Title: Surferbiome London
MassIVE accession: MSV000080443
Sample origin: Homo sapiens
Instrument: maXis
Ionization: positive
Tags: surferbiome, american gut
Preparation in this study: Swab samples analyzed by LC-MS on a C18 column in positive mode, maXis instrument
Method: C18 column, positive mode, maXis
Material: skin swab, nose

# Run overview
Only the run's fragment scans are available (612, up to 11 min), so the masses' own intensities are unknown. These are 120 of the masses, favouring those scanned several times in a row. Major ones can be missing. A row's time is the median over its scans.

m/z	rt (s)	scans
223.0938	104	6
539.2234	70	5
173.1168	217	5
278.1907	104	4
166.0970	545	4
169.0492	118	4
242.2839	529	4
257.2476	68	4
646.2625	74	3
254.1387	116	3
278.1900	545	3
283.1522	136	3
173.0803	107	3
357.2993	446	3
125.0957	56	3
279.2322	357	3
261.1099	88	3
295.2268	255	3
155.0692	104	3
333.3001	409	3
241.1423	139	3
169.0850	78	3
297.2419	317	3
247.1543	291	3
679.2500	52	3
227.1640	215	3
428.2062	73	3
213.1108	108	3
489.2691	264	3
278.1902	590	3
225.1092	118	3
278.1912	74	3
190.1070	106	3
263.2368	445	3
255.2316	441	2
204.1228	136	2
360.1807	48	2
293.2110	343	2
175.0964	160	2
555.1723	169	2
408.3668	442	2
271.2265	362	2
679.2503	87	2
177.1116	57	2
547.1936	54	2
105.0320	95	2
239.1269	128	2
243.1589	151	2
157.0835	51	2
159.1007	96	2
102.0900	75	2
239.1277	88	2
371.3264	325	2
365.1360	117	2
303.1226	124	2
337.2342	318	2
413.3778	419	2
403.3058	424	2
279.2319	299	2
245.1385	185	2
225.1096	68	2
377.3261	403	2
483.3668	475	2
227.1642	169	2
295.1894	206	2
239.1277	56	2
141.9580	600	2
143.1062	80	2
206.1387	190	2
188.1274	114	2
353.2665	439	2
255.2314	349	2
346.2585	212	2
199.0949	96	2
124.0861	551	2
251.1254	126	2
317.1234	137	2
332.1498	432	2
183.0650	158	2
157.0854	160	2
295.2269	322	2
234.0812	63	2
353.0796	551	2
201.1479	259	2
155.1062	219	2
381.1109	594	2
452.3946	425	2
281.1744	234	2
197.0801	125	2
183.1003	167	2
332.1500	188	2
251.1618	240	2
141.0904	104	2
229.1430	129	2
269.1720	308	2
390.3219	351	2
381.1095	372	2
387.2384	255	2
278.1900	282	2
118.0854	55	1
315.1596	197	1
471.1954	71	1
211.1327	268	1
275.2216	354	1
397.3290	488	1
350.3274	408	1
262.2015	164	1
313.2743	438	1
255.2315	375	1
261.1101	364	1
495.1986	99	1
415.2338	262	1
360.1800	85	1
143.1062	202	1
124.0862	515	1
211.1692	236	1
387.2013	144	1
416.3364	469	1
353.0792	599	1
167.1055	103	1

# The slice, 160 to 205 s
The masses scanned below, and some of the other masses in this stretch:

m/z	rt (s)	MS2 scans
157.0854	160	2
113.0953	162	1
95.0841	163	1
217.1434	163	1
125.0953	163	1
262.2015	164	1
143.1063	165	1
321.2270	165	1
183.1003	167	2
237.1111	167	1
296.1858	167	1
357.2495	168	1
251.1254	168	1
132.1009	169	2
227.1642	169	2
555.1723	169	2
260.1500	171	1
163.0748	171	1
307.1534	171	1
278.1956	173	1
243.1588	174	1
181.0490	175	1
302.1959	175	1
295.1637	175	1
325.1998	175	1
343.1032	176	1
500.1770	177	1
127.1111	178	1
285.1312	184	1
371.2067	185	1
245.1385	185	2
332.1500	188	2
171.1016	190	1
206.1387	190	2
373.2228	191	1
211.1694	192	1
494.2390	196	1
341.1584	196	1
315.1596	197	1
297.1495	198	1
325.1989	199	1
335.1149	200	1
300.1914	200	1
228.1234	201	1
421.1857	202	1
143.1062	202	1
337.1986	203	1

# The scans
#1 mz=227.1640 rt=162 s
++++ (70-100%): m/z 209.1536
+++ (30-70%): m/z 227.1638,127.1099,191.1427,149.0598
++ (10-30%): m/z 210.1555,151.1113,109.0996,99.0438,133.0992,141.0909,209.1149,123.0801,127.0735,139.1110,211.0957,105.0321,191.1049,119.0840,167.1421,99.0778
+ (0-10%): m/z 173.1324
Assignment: C13H23O3+; most likely C13H22O3 as [M+H]+. No structure assigned. Estimated probability 0.91.
Assigned peaks:
- 99.0438: C5H7O2+ loss of C8H16O
- 105.0321: C7H5O+
- 119.0840: C9H11+
- 123.0801: C8H11O+ loss of C5H12O2
- 139.1110: C9H15O+ loss of C4H8O2
- 141.0909: C8H13O2+ loss of C5H10O
- 151.1113: C10H15O+ loss of C3H8O2
- 167.1421: C11H19O+ loss of C2H4O2
- 173.1324: C13H17+ loss of 3 H2O
- 191.1427: C13H19O+ loss of 2 H2O
- 209.1536: C13H21O2+ loss of H2O
- 227.1638: C13H23O3+ (precursor)

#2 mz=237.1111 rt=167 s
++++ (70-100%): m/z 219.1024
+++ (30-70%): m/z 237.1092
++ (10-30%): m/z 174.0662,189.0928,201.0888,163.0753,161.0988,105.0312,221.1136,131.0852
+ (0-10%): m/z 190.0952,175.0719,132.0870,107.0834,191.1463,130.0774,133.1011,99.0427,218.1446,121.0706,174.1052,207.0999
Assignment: Ion formula probably C13H17O4+. This scan alone may not settle the call.

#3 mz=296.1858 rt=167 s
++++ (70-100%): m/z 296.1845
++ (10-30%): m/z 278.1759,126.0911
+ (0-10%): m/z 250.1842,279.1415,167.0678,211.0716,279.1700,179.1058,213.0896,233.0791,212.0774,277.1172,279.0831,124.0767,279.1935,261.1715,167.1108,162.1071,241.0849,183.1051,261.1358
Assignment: Ion formula probably C16H26NO4+.

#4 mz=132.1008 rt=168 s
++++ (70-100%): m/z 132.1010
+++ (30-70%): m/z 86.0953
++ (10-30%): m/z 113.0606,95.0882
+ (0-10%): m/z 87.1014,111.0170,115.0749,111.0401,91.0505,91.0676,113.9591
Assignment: Losses from the precursor: CH2O2 to 86.0953. Fragments with one fitting formula: 86.0953 C5H12N+. No formula scored well. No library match.

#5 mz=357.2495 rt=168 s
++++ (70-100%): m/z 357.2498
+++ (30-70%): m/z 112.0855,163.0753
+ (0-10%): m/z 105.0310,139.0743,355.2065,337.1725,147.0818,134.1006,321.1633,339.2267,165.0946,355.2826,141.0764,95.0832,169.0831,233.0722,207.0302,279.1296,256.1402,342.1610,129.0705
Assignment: Ranked ion formulas (unconfirmed): C17H33N4O4+, score 0.11. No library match.

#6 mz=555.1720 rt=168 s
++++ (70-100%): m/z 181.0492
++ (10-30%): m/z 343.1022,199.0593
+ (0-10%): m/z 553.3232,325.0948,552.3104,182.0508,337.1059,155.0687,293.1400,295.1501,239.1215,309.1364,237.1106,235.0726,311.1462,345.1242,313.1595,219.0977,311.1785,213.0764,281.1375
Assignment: C25H31O14+; most likely C25H30O14 as [M+H]+. No structure assigned. Estimated probability 0.79.
Assigned peaks:
- 155.0687: C8H11O3+
- 181.0492: C9H9O4+
- 199.0593: C9H11O5+
- 343.1022: C15H19O9+

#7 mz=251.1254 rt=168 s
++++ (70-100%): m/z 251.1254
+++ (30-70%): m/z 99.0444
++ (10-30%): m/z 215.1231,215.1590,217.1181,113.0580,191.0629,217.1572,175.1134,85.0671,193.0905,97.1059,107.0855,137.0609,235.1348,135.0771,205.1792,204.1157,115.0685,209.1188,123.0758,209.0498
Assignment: Ion formula probably C12H20NaO4+.

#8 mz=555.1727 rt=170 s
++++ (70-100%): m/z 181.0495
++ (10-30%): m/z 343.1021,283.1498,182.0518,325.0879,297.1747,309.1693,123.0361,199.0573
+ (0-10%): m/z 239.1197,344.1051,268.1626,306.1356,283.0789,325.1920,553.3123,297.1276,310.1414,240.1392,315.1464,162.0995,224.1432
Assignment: Composition C25H31O14+; not identified further. Estimated probability 0.96.
Assigned peaks:
- 181.0495: C9H9O4+
- 283.0789: C13H15O7+
- 297.1276: C22H17O+
- 309.1693: C17H25O5+
- 343.1021: C15H19O9+

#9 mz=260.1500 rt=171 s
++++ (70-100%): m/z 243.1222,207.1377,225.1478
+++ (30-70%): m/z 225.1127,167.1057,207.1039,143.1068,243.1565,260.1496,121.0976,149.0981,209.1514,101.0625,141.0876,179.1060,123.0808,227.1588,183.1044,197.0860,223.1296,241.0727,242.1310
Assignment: Ion formula probably C12H22NO5+. Much of the strong signal is not assigned to this ion.

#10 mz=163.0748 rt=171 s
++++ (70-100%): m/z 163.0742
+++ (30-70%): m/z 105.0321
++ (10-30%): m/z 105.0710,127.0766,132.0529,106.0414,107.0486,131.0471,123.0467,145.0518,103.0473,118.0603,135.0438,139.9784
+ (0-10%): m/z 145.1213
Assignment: Ion formula probably C10H11O2+. This scan alone may not settle the call.

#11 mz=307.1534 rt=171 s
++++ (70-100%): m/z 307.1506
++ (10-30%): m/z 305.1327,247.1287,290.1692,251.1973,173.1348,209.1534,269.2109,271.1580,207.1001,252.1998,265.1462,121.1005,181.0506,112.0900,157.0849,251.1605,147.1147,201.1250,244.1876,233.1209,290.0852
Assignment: Ion formula probably C15H24NaO5+. This scan alone may not settle the call.

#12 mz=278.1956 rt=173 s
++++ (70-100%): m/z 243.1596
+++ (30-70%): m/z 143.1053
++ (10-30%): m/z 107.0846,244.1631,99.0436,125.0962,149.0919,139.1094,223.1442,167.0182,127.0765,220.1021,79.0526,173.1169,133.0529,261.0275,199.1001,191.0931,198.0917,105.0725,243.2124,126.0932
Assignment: Ion formula probably C13H28NO5+. Another ion of the same compound would help confirm this. Estimated probability 0.52.
Assigned peaks:
- 99.0436: C5H7O2+
- 107.0846: C8H11+
- 125.0962: C8H13O+
- 143.1053: C8H15O2+ loss of C5H13NO3
- 173.1169: C9H17O3+ loss of C4H11NO2
- 243.1596: C13H23O4+ loss of H2O + NH3

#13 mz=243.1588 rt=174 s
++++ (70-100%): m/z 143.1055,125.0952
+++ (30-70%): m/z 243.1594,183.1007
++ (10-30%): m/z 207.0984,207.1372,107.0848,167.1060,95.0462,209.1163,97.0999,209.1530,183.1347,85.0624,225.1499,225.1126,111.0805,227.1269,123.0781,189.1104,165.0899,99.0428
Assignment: C13H23O4+; most likely C13H22O4 as [M+H]+. No structure assigned. Estimated probability 0.85.
Assigned peaks:
- 97.0999: C7H13+ loss of C6H10O4
- 99.0428: C5H7O2+ loss of C8H16O2
- 107.0848: C8H11+ loss of C5H12O4
- 111.0805: C7H11O+ loss of C6H12O3
- 125.0952: C8H13O+ loss of C5H10O3
- 143.1055: C8H15O2+ loss of C5H8O2
- 165.0899: C10H13O2+
- 167.1060: C10H15O2+ loss of C3H8O2
- 183.1007: C10H15O3+ loss of C3H8O
- 189.1104: C9H17O4+ loss of C4H6
- 207.1372: C13H19O2+ loss of 2 H2O
- 209.1163: C12H17O3+
- 227.1269: C12H19O4+ loss of CH4
- 243.1594: C13H23O4+ (precursor)

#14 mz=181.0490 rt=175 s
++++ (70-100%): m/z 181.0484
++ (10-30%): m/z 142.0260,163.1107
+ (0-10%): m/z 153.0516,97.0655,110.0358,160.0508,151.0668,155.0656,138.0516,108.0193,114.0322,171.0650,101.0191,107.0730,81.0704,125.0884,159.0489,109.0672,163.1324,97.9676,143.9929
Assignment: Composition C9H9O4+; not identified further. This scan alone may not settle the call.

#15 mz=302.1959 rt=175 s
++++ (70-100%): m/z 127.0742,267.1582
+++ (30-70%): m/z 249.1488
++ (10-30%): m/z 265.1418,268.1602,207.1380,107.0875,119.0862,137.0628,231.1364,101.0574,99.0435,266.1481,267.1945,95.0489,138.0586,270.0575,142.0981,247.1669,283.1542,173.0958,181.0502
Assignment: Composition C15H28NO5+; not identified further.

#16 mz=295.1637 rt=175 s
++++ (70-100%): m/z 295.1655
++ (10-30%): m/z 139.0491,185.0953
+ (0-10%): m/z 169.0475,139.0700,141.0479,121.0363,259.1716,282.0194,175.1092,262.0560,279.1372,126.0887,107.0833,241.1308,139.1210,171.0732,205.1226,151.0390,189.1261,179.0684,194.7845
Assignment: Losses from the precursor: 3 H2O to 241.1308. Fragments with one fitting formula: 139.0491 C6H7N2O2+. No formula scored well. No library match.

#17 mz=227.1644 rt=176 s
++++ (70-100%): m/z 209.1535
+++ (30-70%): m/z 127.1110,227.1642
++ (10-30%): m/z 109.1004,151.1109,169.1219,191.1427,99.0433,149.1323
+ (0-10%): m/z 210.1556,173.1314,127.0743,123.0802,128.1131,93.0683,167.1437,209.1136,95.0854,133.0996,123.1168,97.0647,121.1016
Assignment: Composition C13H23O3+; not identified further. Estimated probability 1.00.
Assigned peaks:
- 95.0854: C7H11+ loss of C6H12O3
- 97.0647: C6H9O+ loss of C7H14O2
- 99.0433: C5H7O2+ loss of C8H16O
- 109.1004: C8H13+ loss of C5H10O3
- 121.1016: C9H13+ loss of C4H10O3
- 123.0802: C8H11O+ loss of C5H12O2
- 123.1168: C9H15+ loss of C4H8O3
- 127.0743: C7H11O2+ loss of C6H12O
- 127.1110: C8H15O+ loss of C5H8O2
- 149.1323: C11H17+ loss of C2H6O3
- 151.1109: C10H15O+ loss of C3H8O2
- 169.1219: C10H17O2+ loss of C3H6O
- 173.1314: C13H17+ loss of 3 H2O
- 191.1427: C13H19O+ loss of 2 H2O
- 209.1535: C13H21O2+ loss of H2O
- 227.1642: C13H23O3+ (precursor)

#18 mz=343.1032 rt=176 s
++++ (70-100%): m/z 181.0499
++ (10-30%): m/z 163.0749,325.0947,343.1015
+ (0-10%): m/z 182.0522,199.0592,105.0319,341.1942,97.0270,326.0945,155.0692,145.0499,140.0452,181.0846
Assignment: Ion formula probably C15H19O9+. This scan alone may not settle the call. Estimated probability 0.78.
Assigned peaks:
- 163.0749: C10H11O2+ loss of C5H8O7
- 181.0499: C9H9O4+ loss of C6H10O5
- 199.0592: C9H11O5+ loss of C6H8O4
- 343.1015: C15H19O9+ (precursor)

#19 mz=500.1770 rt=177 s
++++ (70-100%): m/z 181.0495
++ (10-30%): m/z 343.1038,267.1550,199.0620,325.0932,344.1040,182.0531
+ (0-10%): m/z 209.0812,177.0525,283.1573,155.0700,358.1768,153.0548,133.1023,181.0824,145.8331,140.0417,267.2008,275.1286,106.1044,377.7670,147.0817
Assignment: C22H30NO12+; most likely C22H26O12 as [M+NH4]+. No structure assigned. This scan alone may not settle the call. Estimated probability 0.79.
Ranked candidates for C22H26O12 [M+NH4]+:
- 4-Hydroxy-2-methoxyphenol 1-O-(6-O-syringoyl)glucoside, COc1cc(O)ccc1OC1OC(COC(=O)c2cc(OC)c(O)c(OC)c2)C(O)C(O)C1O (0.11)
- COc1cc(OC2OC(COC(=O)c3cc(OC)c(O)c(OC)c3)C(O)C(O)C2O)ccc1O (0.09)
- COc1ccc(OC2OC(COC(=O)c3cc(OC)c(O)c(OC)c3)C(O)C(O)C2O)c(O)c1 (0.08)
- something else (0.72)
Assigned peaks:
- 153.0548: C8H9O3+
- 155.0700: C8H11O3+
- 181.0495: C9H9O4+
- 199.0620: C12H9NO2+•
- 209.0812: C11H13O4+

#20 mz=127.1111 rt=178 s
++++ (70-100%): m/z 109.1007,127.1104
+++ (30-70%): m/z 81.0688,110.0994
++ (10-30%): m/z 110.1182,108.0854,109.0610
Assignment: Ion formula probably C8H15O+. This scan alone may not settle the call. Estimated probability 0.64.
Assigned peaks:
- 81.0688: C6H9+ loss of C2H6O
- 109.1007: C8H13+ loss of H2O
- 127.1104: C8H15O+ (precursor)

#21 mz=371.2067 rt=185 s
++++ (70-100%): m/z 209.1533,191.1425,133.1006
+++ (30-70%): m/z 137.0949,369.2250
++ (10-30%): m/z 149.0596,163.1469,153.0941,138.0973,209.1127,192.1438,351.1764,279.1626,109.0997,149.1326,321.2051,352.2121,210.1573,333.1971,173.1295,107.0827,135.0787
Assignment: Composition C19H31O7+; not identified further. Estimated probability 0.98.
Assigned peaks:
- 133.1006: C10H13+
- 137.0949: C9H13O+
- 149.0596: C9H9O2+
- 149.1326: C11H17+
- 163.1469: C12H19+
- 191.1425: C13H19O+ loss of C6H12O6
- 209.1533: C13H21O2+ loss of C6H10O5

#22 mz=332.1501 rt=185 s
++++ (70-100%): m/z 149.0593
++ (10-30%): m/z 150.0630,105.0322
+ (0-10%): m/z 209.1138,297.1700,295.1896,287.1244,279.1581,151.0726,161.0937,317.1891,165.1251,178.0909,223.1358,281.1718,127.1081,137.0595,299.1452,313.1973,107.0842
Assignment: Composition C18H22NO5+; not identified further. Estimated probability 0.93.
Assigned peaks:
- 105.0322: C7H5O+
- 149.0593: C9H9O2+ loss of C9H13NO3

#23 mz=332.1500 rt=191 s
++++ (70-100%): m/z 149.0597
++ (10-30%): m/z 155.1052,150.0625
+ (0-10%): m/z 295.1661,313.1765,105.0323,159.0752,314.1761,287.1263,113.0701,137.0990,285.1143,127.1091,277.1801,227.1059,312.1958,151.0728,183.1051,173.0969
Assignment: Composition C18H22NO5+; not identified further. Estimated probability 0.95.
Assigned peaks:
- 105.0323: C7H5O+
- 149.0597: C9H9O2+ loss of C9H13NO3
- 155.1052: C9H15O2+ loss of C9H7NO3
- 287.1263: C17H19O4+ loss of CH3NO

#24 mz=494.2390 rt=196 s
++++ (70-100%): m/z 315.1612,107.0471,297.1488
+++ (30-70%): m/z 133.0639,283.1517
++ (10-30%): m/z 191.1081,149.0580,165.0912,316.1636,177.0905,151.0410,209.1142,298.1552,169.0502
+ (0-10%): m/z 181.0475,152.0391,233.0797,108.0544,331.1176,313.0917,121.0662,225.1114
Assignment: Composition C25H36NO9+; not identified further. Estimated probability 0.94. Likely class: Diarylheptanoids.
Assigned peaks:
- 133.0639: C9H9O+
- 165.0912: C10H13O2+
- 177.0905: C11H13O2+
- 225.1114: C12H17O4+
- 233.0797: C13H13O4+
- 283.1517: C15H23O5+
- 297.1488: C19H21O3+ loss of C6H15NO6
- 298.1552: C19H22O3+•
- 313.0917: C14H17O8+ loss of C11H19NO
- 315.1612: C22H21NO+•
- 331.1176: C18H19O6+ loss of C7H17NO3

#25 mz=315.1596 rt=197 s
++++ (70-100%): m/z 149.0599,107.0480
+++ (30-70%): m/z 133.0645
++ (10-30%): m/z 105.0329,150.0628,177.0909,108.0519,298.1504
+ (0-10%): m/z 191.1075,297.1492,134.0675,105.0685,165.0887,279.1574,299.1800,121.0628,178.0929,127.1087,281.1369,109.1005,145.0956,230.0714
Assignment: Composition C19H23O4+; not identified further. May be an in-source fragment. Estimated probability 1.00.
Assigned peaks:
- 105.0329: C7H5O+
- 105.0685: C8H9+
- 107.0480: C7H7O+
- 133.0645: C9H9O+ loss of C10H14O3
- 149.0599: C9H9O2+ loss of C10H14O2
- 177.0909: C11H13O2+ loss of C8H10O2

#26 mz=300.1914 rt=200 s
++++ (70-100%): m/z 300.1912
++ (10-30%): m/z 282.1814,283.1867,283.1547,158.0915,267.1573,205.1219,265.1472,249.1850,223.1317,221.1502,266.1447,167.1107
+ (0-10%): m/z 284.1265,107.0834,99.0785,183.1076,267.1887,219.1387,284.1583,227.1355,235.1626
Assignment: Ion formula probably C14H26N3O4+. The call may need more than this one scan.

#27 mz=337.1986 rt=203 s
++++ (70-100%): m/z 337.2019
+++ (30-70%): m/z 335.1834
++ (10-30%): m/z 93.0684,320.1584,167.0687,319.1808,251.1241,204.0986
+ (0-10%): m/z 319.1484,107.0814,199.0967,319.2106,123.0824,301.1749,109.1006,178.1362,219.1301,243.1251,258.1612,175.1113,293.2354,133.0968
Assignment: Losses from the precursor: 2 H2O to 301.1749. Fragments with one fitting formula: 109.1006 C8H13+. No formula scored well. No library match.

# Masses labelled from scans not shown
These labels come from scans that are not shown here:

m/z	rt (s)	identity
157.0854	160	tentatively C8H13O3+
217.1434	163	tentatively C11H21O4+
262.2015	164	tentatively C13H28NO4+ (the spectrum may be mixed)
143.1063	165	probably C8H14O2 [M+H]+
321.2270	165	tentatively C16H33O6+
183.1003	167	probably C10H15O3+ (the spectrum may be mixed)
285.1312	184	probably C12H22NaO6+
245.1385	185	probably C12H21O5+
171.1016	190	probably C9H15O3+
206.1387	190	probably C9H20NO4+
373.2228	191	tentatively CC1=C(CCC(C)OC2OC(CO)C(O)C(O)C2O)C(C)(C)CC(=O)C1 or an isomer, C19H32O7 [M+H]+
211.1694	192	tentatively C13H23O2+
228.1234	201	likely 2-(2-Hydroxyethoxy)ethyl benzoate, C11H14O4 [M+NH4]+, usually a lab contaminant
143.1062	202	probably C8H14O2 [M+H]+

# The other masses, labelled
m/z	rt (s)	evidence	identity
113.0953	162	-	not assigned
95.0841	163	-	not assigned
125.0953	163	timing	probably [M+H-H2O]+ of the molecule that gives 143.1063 (C8H14O2)
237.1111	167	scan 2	tentatively C13H17O4+
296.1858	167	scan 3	tentatively C16H26NO4+
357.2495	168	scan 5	not assigned
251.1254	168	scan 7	tentatively C12H20NaO4+
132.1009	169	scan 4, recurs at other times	not assigned (perhaps background, or a peak's tail)
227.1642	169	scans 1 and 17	probably C13H22O3 [M+H]+
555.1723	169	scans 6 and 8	probably C25H30O14 [M+H]+
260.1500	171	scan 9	tentatively C12H22NO5+ (the spectrum may be mixed)
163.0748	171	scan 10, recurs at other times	tentatively C10H11O2+ (perhaps background, or a peak's tail)
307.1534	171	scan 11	tentatively C15H24NaO5+
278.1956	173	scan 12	tentatively C13H28NO5+
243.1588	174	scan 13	probably C13H22O4 [M+H]+
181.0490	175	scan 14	probably C9H9O4+
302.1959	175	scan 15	probably C15H28NO5+
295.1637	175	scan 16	not assigned
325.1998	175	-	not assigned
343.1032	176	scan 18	tentatively C15H19O9+
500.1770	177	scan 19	probably C22H26O12 [M+NH4]+
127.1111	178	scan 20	tentatively C8H15O+
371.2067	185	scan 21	C19H31O7+
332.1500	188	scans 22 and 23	C18H22NO5+
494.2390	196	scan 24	C25H36NO9+
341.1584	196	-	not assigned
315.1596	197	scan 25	C19H23O4+
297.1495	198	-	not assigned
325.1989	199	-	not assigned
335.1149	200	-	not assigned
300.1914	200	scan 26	tentatively C14H26N3O4+
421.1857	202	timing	probably [2M+H]+ of the molecule that gives 228.1234 (likely 2-(2-Hydroxyethoxy)ethyl benzoate), usually a lab contaminant
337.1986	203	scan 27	not assigned

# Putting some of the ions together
- At 165 s, 2 masses probably come from one molecule, C8H14O2: 143.1063 [M+H]+ and 125.0953 [M+H-H2O]+.
- At 201 s, 2 masses probably come from one molecule, likely 2-(2-Hydroxyethoxy)ethyl benzoate (C11H14O4), usually a lab contaminant: 228.1234 [M+NH4]+ and 421.1857 [2M+H]+.